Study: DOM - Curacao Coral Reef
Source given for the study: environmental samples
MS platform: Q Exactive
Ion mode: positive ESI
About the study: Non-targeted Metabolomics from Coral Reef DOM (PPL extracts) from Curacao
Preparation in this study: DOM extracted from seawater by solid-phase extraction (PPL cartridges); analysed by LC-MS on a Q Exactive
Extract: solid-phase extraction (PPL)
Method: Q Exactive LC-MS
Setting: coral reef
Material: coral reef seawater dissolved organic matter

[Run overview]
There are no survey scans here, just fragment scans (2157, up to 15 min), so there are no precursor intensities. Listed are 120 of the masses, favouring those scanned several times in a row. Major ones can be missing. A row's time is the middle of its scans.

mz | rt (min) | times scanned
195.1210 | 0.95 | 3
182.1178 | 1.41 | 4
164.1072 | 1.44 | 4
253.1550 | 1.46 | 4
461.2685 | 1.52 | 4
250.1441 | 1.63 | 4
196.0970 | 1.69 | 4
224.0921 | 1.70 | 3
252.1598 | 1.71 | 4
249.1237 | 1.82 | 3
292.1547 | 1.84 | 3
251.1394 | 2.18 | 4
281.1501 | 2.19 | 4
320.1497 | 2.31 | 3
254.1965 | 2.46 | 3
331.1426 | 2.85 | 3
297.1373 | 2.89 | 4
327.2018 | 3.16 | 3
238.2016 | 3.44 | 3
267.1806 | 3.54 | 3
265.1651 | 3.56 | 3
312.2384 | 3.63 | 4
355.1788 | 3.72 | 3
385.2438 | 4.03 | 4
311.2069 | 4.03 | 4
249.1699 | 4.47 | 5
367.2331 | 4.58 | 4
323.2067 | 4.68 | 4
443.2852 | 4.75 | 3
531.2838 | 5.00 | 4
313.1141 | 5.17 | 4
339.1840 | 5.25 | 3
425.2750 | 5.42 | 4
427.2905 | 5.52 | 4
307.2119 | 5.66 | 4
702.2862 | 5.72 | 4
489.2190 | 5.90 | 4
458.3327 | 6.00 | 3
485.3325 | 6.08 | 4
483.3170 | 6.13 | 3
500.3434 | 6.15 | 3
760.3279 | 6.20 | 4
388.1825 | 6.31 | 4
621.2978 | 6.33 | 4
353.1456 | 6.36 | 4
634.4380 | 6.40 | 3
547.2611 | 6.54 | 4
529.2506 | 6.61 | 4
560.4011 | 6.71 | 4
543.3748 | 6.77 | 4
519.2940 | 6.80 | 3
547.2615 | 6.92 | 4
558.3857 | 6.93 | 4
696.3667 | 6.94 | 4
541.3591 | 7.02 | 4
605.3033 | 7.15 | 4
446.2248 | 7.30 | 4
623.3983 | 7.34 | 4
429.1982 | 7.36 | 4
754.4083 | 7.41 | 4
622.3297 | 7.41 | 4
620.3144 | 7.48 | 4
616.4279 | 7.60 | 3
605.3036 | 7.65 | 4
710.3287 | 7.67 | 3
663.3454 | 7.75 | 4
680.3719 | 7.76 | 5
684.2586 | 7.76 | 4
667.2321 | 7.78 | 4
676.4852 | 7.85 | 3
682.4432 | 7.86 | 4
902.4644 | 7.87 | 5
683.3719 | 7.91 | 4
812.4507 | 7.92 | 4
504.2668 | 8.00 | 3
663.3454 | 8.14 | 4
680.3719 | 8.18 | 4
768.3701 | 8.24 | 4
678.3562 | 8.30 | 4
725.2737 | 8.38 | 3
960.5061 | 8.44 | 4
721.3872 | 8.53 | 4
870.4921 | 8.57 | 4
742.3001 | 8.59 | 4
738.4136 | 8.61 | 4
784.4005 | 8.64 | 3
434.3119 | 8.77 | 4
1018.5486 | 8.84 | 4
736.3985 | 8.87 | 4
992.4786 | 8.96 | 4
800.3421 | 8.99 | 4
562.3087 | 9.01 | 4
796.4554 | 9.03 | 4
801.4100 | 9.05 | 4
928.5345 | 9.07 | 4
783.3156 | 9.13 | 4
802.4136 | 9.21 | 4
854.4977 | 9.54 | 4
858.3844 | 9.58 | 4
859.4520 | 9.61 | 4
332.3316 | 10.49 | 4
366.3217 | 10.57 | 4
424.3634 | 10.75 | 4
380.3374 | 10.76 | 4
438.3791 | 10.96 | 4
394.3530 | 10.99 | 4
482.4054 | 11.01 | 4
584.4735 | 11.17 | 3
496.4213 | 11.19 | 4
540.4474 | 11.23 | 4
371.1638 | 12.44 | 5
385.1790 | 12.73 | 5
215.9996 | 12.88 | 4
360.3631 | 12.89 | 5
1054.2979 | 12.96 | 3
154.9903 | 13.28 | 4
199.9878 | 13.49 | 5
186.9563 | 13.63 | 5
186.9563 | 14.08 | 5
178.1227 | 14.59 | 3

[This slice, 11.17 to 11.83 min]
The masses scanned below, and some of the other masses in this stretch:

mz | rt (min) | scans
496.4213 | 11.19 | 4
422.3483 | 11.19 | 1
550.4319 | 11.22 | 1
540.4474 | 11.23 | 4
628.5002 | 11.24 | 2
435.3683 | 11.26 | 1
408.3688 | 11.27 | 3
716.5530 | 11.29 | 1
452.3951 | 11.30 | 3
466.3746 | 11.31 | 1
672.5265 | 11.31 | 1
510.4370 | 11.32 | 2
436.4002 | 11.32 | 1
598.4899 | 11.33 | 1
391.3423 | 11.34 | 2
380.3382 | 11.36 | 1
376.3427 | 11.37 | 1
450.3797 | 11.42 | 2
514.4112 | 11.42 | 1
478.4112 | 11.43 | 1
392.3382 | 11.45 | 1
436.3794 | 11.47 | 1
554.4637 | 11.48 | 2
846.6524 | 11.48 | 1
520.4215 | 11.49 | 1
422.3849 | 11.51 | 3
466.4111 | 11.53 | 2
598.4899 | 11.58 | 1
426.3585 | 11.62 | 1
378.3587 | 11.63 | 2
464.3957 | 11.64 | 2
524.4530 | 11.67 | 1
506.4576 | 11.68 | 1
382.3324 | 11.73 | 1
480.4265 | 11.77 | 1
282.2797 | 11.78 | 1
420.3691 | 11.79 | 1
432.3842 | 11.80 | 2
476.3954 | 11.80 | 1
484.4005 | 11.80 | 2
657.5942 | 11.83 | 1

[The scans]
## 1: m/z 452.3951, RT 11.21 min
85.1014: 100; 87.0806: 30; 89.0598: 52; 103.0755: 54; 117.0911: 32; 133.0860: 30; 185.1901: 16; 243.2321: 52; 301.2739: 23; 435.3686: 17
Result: Ion C24H54NO6+, likely [M+NH4]+ of C24H50O6; structure open. Estimated probability 0.97. Class: Organooxygen compounds.
Assigned peaks:
m/z 435.3686 C24H51O6+ loss of NH3
m/z 243.2321 C15H31O2+
m/z 185.1901 C12H25O+
m/z 117.0911 C6H13O2+
m/z 103.0755 C5H11O2+
m/z 87.0806 C5H11O+
m/z 85.1014 C6H13+

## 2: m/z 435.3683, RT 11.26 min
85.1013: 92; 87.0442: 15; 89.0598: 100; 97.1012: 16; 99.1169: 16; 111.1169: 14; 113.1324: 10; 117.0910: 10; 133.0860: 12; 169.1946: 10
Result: Appears at about the same time as scan 1, and the two masses fit one molecule, C24H50O6, as [M+NH4]+ there and [M+H]+ here. Tentatively CCCCCCCCCCCCCCOCCOCCOCCOCCOCCO or a related isomer (C24H50O6, [M+H]+). Estimated probability 0.51. Class: Organooxygen compounds.
Assigned peaks:
m/z 169.1946 C12H25+
m/z 117.0910 C6H13O2+
m/z 113.1324 C8H17+
m/z 111.1169 C8H15+
m/z 99.1169 C7H15+
m/z 97.1012 C7H13+
m/z 87.0442 C4H7O2+
m/z 85.1013 C6H13+

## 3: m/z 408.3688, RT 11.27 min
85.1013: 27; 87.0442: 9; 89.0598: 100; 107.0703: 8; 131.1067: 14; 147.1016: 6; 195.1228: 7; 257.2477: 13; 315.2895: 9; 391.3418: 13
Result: Ion C22H50NO5+, likely [M+NH4]+ of C22H46O5; structure open. Estimated probability 0.99. Class: Organooxygen compounds.
Assigned peaks:
m/z 391.3418 C22H47O5+ loss of NH3
m/z 315.2895 C19H39O3+
m/z 195.1228 C8H19O5+
m/z 147.1016 C7H15O3+
m/z 131.1067 C7H15O2+
m/z 107.0703 C4H11O3+
m/z 87.0442 C4H7O2+
m/z 85.1013 C6H13+
Structure candidates for C22H46O5 [M+NH4]+, most likely first:
0.05 CCCCCCCCCCCCOCCOCCOCC(C)OCC(C)O (in silico)
0.05 2-[2-[2-(2-tetradecoxyethoxy)ethoxy]ethoxy]ethanol, CCCCCCCCCCCCCCOCCOCCOCCOCCO
0.90 something else

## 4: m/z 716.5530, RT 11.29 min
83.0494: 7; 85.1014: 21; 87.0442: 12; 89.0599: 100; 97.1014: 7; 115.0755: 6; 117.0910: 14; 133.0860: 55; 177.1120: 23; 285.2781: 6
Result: Tentatively CCCCCCCCCCCCCCOCCOCCOCCOCCOCCOCCOCCOCCOCCOCCOCCO or a related isomer (C36H74O12, [M+NH4]+). Estimated probability 0.67. Class: Organooxygen compounds.
Assigned peaks:
m/z 285.2781 C18H37O2+
m/z 177.1120 C8H17O4+
m/z 133.0860 C6H13O3+
m/z 117.0910 C6H13O2+
m/z 115.0755 C6H11O2+
m/z 97.1014 C7H13+
m/z 89.0599 C4H9O2+
m/z 87.0442 C4H7O2+
m/z 85.1014 C6H13+
m/z 83.0494 C5H7O+

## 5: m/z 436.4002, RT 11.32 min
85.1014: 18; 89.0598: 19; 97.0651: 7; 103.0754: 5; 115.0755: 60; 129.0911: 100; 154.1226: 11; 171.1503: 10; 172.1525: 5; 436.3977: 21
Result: Ion C24H54NO5+, likely [M+NH4]+ of C24H50O5; structure open. This scan alone may not settle the call. Estimated probability 0.89.
Assigned peaks:
m/z 436.3977 C24H54NO5+ precursor
m/z 154.1226 C9H16NO+
m/z 129.0911 C7H13O2+
m/z 115.0755 C6H11O2+
m/z 103.0754 C5H11O2+
m/z 97.0651 C6H9O+
m/z 85.1014 C6H13+
Structure candidates for C24H50O5 [M+NH4]+, most likely first:
0.28 2-[2-[2-(2-hexadecoxyethoxy)ethoxy]ethoxy]ethanol, CCCCCCCCCCCCCCCCOCCOCCOCCOCCO
0.72 something else

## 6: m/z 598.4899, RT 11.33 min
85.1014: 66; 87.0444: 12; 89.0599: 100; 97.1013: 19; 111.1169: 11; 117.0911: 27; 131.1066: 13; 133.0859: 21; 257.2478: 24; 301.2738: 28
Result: Ion C31H68NO9+, likely [M+NH4]+ of C31H64O9; structure open. Estimated probability 0.98. Class: Organooxygen compounds.
Assigned peaks:
m/z 301.2738 C18H37O3+
m/z 257.2478 C16H33O2+
m/z 131.1066 C7H15O2+
m/z 117.0911 C6H13O2+
m/z 111.1169 C8H15+
m/z 97.1013 C7H13+
m/z 87.0444 C4H7O2+
m/z 85.1014 C6H13+
Structure candidates for C31H64O9 [M+NH4]+, most likely first:
0.09 CCCCCCCCCCCCOCCOCCOCCOCCOCCOCCOCCOCCOC(C)C
0.04 CCCCCCCCCCCCOCC(C)OCC(C)OCC(C)OCCOCCOCCOCCOCCO
0.87 something else

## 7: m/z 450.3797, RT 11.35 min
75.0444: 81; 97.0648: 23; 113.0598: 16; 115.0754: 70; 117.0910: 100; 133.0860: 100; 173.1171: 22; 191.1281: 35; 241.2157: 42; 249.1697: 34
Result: Ion C24H52NO6+, likely [M+NH4]+ of C24H48O6; structure open. Estimated probability 0.90.
Assigned peaks:
m/z 249.1697 C12H25O5+
m/z 241.2157 C15H29O2+
m/z 191.1281 C9H19O4+
m/z 173.1171 C9H17O3+
m/z 117.0910 C6H13O2+
m/z 115.0754 C6H11O2+
m/z 113.0598 C6H9O2+
m/z 97.0648 C6H9O+
m/z 75.0444 C3H7O2+

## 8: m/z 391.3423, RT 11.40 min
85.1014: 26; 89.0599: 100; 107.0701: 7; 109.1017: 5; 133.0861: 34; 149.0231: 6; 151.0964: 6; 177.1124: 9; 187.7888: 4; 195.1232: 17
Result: Appears at about the same time as scan 3, and the two masses fit one molecule, C22H46O5, as [M+NH4]+ there and [M+H]+ here. That would make the ion C22H47O5+.
Assigned peaks:
m/z 195.1232 C8H19O5+ loss of C14H28
m/z 151.0964 C6H15O4+
m/z 109.1017 C8H13+
m/z 107.0701 C4H11O3+
m/z 85.1014 C6H13+

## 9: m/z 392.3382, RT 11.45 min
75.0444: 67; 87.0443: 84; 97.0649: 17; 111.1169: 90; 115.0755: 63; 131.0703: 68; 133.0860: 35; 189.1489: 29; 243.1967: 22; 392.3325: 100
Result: Tentative formulas, best first: C21H46NO5+ 0.74. Under C21H46NO5+: assigned product ions: 189.1489 C10H21O3+, 131.0703 C6H11O3+, 115.0755 C6H11O2+, 111.1169 C8H15+, 97.0649 C6H9O+, 87.0443 C4H7O2+, 75.0444 C3H7O2+.

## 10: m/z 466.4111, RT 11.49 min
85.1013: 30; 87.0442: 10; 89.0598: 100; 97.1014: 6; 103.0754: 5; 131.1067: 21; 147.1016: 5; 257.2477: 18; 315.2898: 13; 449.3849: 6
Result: Ion C25H56NO6+, likely [M+NH4]+ of C25H52O6; structure open. Estimated probability 0.96. Class: Organooxygen compounds.
Assigned peaks:
m/z 449.3849 C25H53O6+ loss of NH3
m/z 147.1016 C7H15O3+
m/z 131.1067 C7H15O2+
m/z 103.0754 C5H11O2+
m/z 97.1014 C7H13+
m/z 87.0442 C4H7O2+
m/z 85.1013 C6H13+
Structure candidates for C25H52O6 [M+NH4]+, most likely first:
0.11 CCCCCCCCCCCCOCCOCCOCC(C)OCC(C)OCC(C)O (in silico)
0.06 CCCCCCCCCCCCOCC(C)OCC(C)OCC(C)OCCOCCO
0.83 something else

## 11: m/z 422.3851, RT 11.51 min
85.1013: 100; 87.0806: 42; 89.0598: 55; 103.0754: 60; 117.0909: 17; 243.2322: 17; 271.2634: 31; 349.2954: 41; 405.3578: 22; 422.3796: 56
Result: Losses from the precursor: NH3 to 405.3578. Low-mass fragments fit 117.0909 C6H13O2+, 103.0754 C5H11O2+, 89.0598 C4H9O2+, 87.0806 C5H11O+, 85.1013 C6H13+. Commonly read as 89.0598 (polyethylene glycol unit), though other structures fit.

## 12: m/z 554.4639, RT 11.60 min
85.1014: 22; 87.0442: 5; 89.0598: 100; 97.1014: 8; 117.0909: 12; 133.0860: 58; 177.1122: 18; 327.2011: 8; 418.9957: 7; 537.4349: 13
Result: Level 3: related to the [M+NH4]+ ion of Polidocanol, CCCCCCCCCCCCOCCOCCOCCOCCOCCOCCOCCOCCOCCO, with -CH2O2 (-46.0055 Da). Likely C29H60O8, observed as [M+NH4]+. Treat the relationship as a lead only.
Assigned peaks:
m/z 537.4349 C29H61O8+ loss of NH3
m/z 327.2011 C14H31O8+
m/z 117.0909 C6H13O2+
m/z 97.1014 C7H13+
m/z 87.0442 C4H7O2+
m/z 85.1014 C6H13+

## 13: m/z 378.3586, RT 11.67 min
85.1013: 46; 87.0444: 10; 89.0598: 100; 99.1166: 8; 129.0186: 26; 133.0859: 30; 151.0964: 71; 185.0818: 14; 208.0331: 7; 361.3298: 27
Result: Tentatively 2-[2-(2-pentadecoxyethoxy)ethoxy]ethanol, CCCCCCCCCCCCCCCOCCOCCOCCO or a related isomer (C21H44O4, [M+NH4]+). Estimated probability 0.63. Class: Organooxygen compounds.
Assigned peaks:
m/z 151.0964 C6H15O4+
m/z 99.1166 C7H15+
m/z 87.0444 C4H7O2+
m/z 85.1013 C6H13+

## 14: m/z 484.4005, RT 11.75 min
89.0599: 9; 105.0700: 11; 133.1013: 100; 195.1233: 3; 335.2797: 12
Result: Ion C28H54NO5+, likely [M+NH4]+ of C28H50O5; structure open. Estimated probability 0.78.
Assigned peaks:
m/z 335.2797 C18H39O5+ loss of C10H15N
m/z 133.1013 C10H13+
m/z 105.0700 C8H9+
Structure candidates for C28H50O5 [M+NH4]+, most likely first:
0.11 CCCCCCCCCCOCCOCCOCCOCCOC(C)(C)c1ccc(C)cc1 (in silico)
0.89 something else

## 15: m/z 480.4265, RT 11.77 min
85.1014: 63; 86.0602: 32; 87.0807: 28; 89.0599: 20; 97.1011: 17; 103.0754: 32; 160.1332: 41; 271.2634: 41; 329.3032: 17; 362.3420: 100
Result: Best ion formula, uncertain: C26H58NO6+. This scan alone may not settle the call. Estimated probability 0.74.
Assigned peaks:
m/z 362.3420 C24H44NO+
m/z 160.1332 C8H18NO2+
m/z 103.0754 C5H11O2+
m/z 97.1011 C7H13+
m/z 87.0807 C5H11O+
m/z 85.1014 C6H13+

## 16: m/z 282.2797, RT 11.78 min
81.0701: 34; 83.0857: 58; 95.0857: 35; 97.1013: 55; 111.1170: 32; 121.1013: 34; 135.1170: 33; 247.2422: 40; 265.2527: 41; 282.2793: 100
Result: A weak lead: FA 18:1 amide, C18H35NO, [M+H]+. Estimated probability 0.52.
Assigned peaks:
m/z 282.2793 C18H36NO+ precursor
m/z 265.2527 C18H33O+ loss of NH3
m/z 247.2422 C18H31+ loss of H2O + NH3
m/z 135.1170 C10H15+
m/z 121.1013 C9H13+
m/z 111.1170 C8H15+ loss of C10H21NO
m/z 97.1013 C7H13+ loss of C11H23NO
m/z 95.0857 C7H11+ loss of C11H25NO
m/z 83.0857 C6H11+ loss of C12H25NO
m/z 81.0701 C6H9+

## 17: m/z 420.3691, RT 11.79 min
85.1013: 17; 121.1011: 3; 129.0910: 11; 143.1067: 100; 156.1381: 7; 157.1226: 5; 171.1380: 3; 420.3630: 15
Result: Best ion formula, uncertain: C23H50NO5+. This scan alone may not settle the call. Estimated probability 0.71.
Assigned peaks:
m/z 157.1226 C9H17O2+
m/z 156.1381 C9H18NO+
m/z 143.1067 C8H15O2+
m/z 129.0910 C7H13O2+
m/z 85.1013 C6H13+

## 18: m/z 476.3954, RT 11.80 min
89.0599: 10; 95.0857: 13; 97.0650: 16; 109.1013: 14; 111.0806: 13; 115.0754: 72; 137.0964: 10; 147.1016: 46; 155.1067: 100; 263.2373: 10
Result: Best ion formula, uncertain: C26H54NO6+. Estimated probability 0.56.
Assigned peaks:
m/z 155.1067 C9H15O2+
m/z 147.1016 C7H15O3+
m/z 137.0964 C9H13O+
m/z 115.0754 C6H11O2+
m/z 111.0806 C7H11O+
m/z 109.1013 C8H13+
m/z 97.0650 C6H9O+
m/z 95.0857 C7H11+

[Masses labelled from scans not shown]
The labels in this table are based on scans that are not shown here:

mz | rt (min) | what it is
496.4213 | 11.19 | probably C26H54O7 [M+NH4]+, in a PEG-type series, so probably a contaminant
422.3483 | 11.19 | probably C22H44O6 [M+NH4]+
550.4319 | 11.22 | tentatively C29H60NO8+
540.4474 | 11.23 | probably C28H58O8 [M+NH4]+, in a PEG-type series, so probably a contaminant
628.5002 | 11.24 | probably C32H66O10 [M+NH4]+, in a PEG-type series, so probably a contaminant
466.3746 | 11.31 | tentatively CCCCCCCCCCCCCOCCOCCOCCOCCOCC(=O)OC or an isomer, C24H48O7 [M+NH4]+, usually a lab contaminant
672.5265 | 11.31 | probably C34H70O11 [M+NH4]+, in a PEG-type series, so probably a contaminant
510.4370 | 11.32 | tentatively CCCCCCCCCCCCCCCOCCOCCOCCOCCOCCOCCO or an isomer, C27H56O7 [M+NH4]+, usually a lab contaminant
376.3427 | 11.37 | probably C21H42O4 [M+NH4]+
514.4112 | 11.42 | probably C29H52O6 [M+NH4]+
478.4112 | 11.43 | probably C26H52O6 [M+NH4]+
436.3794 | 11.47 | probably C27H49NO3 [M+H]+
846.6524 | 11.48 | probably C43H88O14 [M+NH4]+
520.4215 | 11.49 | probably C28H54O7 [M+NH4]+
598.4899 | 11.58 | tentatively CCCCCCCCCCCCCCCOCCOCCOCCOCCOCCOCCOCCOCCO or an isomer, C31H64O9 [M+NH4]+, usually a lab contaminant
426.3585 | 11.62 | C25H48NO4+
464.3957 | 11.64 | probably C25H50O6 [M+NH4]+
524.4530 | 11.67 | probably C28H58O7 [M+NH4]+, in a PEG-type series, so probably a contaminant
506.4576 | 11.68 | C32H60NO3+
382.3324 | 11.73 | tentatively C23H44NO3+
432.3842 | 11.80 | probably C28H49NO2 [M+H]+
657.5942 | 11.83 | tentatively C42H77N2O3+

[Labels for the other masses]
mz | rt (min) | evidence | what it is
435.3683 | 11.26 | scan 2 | tentatively CCCCCCCCCCCCCCOCCOCCOCCOCCOCCO or an isomer, C24H50O6 [M+H]+, usually a lab contaminant
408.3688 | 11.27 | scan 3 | probably C22H46O5 [M+NH4]+, in a PEG-type series, so probably a contaminant
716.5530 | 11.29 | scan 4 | tentatively CCCCCCCCCCCCCCOCCOCCOCCOCCOCCOCCOCCOCCOCCOCCOCCO or an isomer, C36H74O12 [M+NH4]+, usually a lab contaminant
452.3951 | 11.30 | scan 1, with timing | probably [M+NH4]+ of the molecule that gives 435.3683 (tentatively CCCCCCCCCCCCCCOCCOCCOCCOCCOCCO or an isomer), usually a lab contaminant
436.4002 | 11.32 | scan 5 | probably C24H50O5 [M+NH4]+, in a PEG-type series, so probably a contaminant
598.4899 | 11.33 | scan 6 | probably C31H64O9 [M+NH4]+, in a PEG-type series, so probably a contaminant
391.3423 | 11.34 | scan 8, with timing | probably [M+H]+ of the molecule that gives 408.3688 (C22H46O5), in a PEG-type series, so probably a contaminant
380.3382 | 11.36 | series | likely an ethoxylated polymer, in a series 44.026 Da apart in neutral mass
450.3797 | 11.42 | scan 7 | probably C24H48O6 [M+NH4]+
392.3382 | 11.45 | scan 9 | not assigned
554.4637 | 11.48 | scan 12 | probably C29H60O8 [M+NH4]+, in a PEG-type series, so probably a contaminant
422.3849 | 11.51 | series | likely an ethoxylated polymer, in a series 44.026 Da apart in neutral mass
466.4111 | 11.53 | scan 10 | probably C25H52O6 [M+NH4]+, in a PEG-type series, so probably a contaminant
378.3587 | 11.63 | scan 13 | tentatively 2-[2-(2-pentadecoxyethoxy)ethoxy]ethanol or an isomer, C21H44O4 [M+NH4]+, usually a lab contaminant
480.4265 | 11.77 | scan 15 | tentatively C26H58NO6+, in a PEG-type series, so probably a contaminant
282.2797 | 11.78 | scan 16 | tentatively FA 18:1 amide, C18H35NO [M+H]+, usually a lab contaminant
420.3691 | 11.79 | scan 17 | tentatively C23H50NO5+
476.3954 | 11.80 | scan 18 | tentatively C26H54NO6+
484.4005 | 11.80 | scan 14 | probably C28H50O5 [M+NH4]+

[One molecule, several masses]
- At 11.26 min, 2 masses probably come from one molecule, tentatively CCCCCCCCCCCCCCOCCOCCOCCOCCOCCO or an isomer (C24H50O6), usually a lab contaminant: 435.3683 [M+H]+ and 452.3951 [M+NH4]+.
- At 11.27 min, 2 masses probably come from one molecule, C22H46O5, in a PEG-type series, so probably a contaminant: 408.3688 [M+NH4]+ and 391.3423 [M+H]+.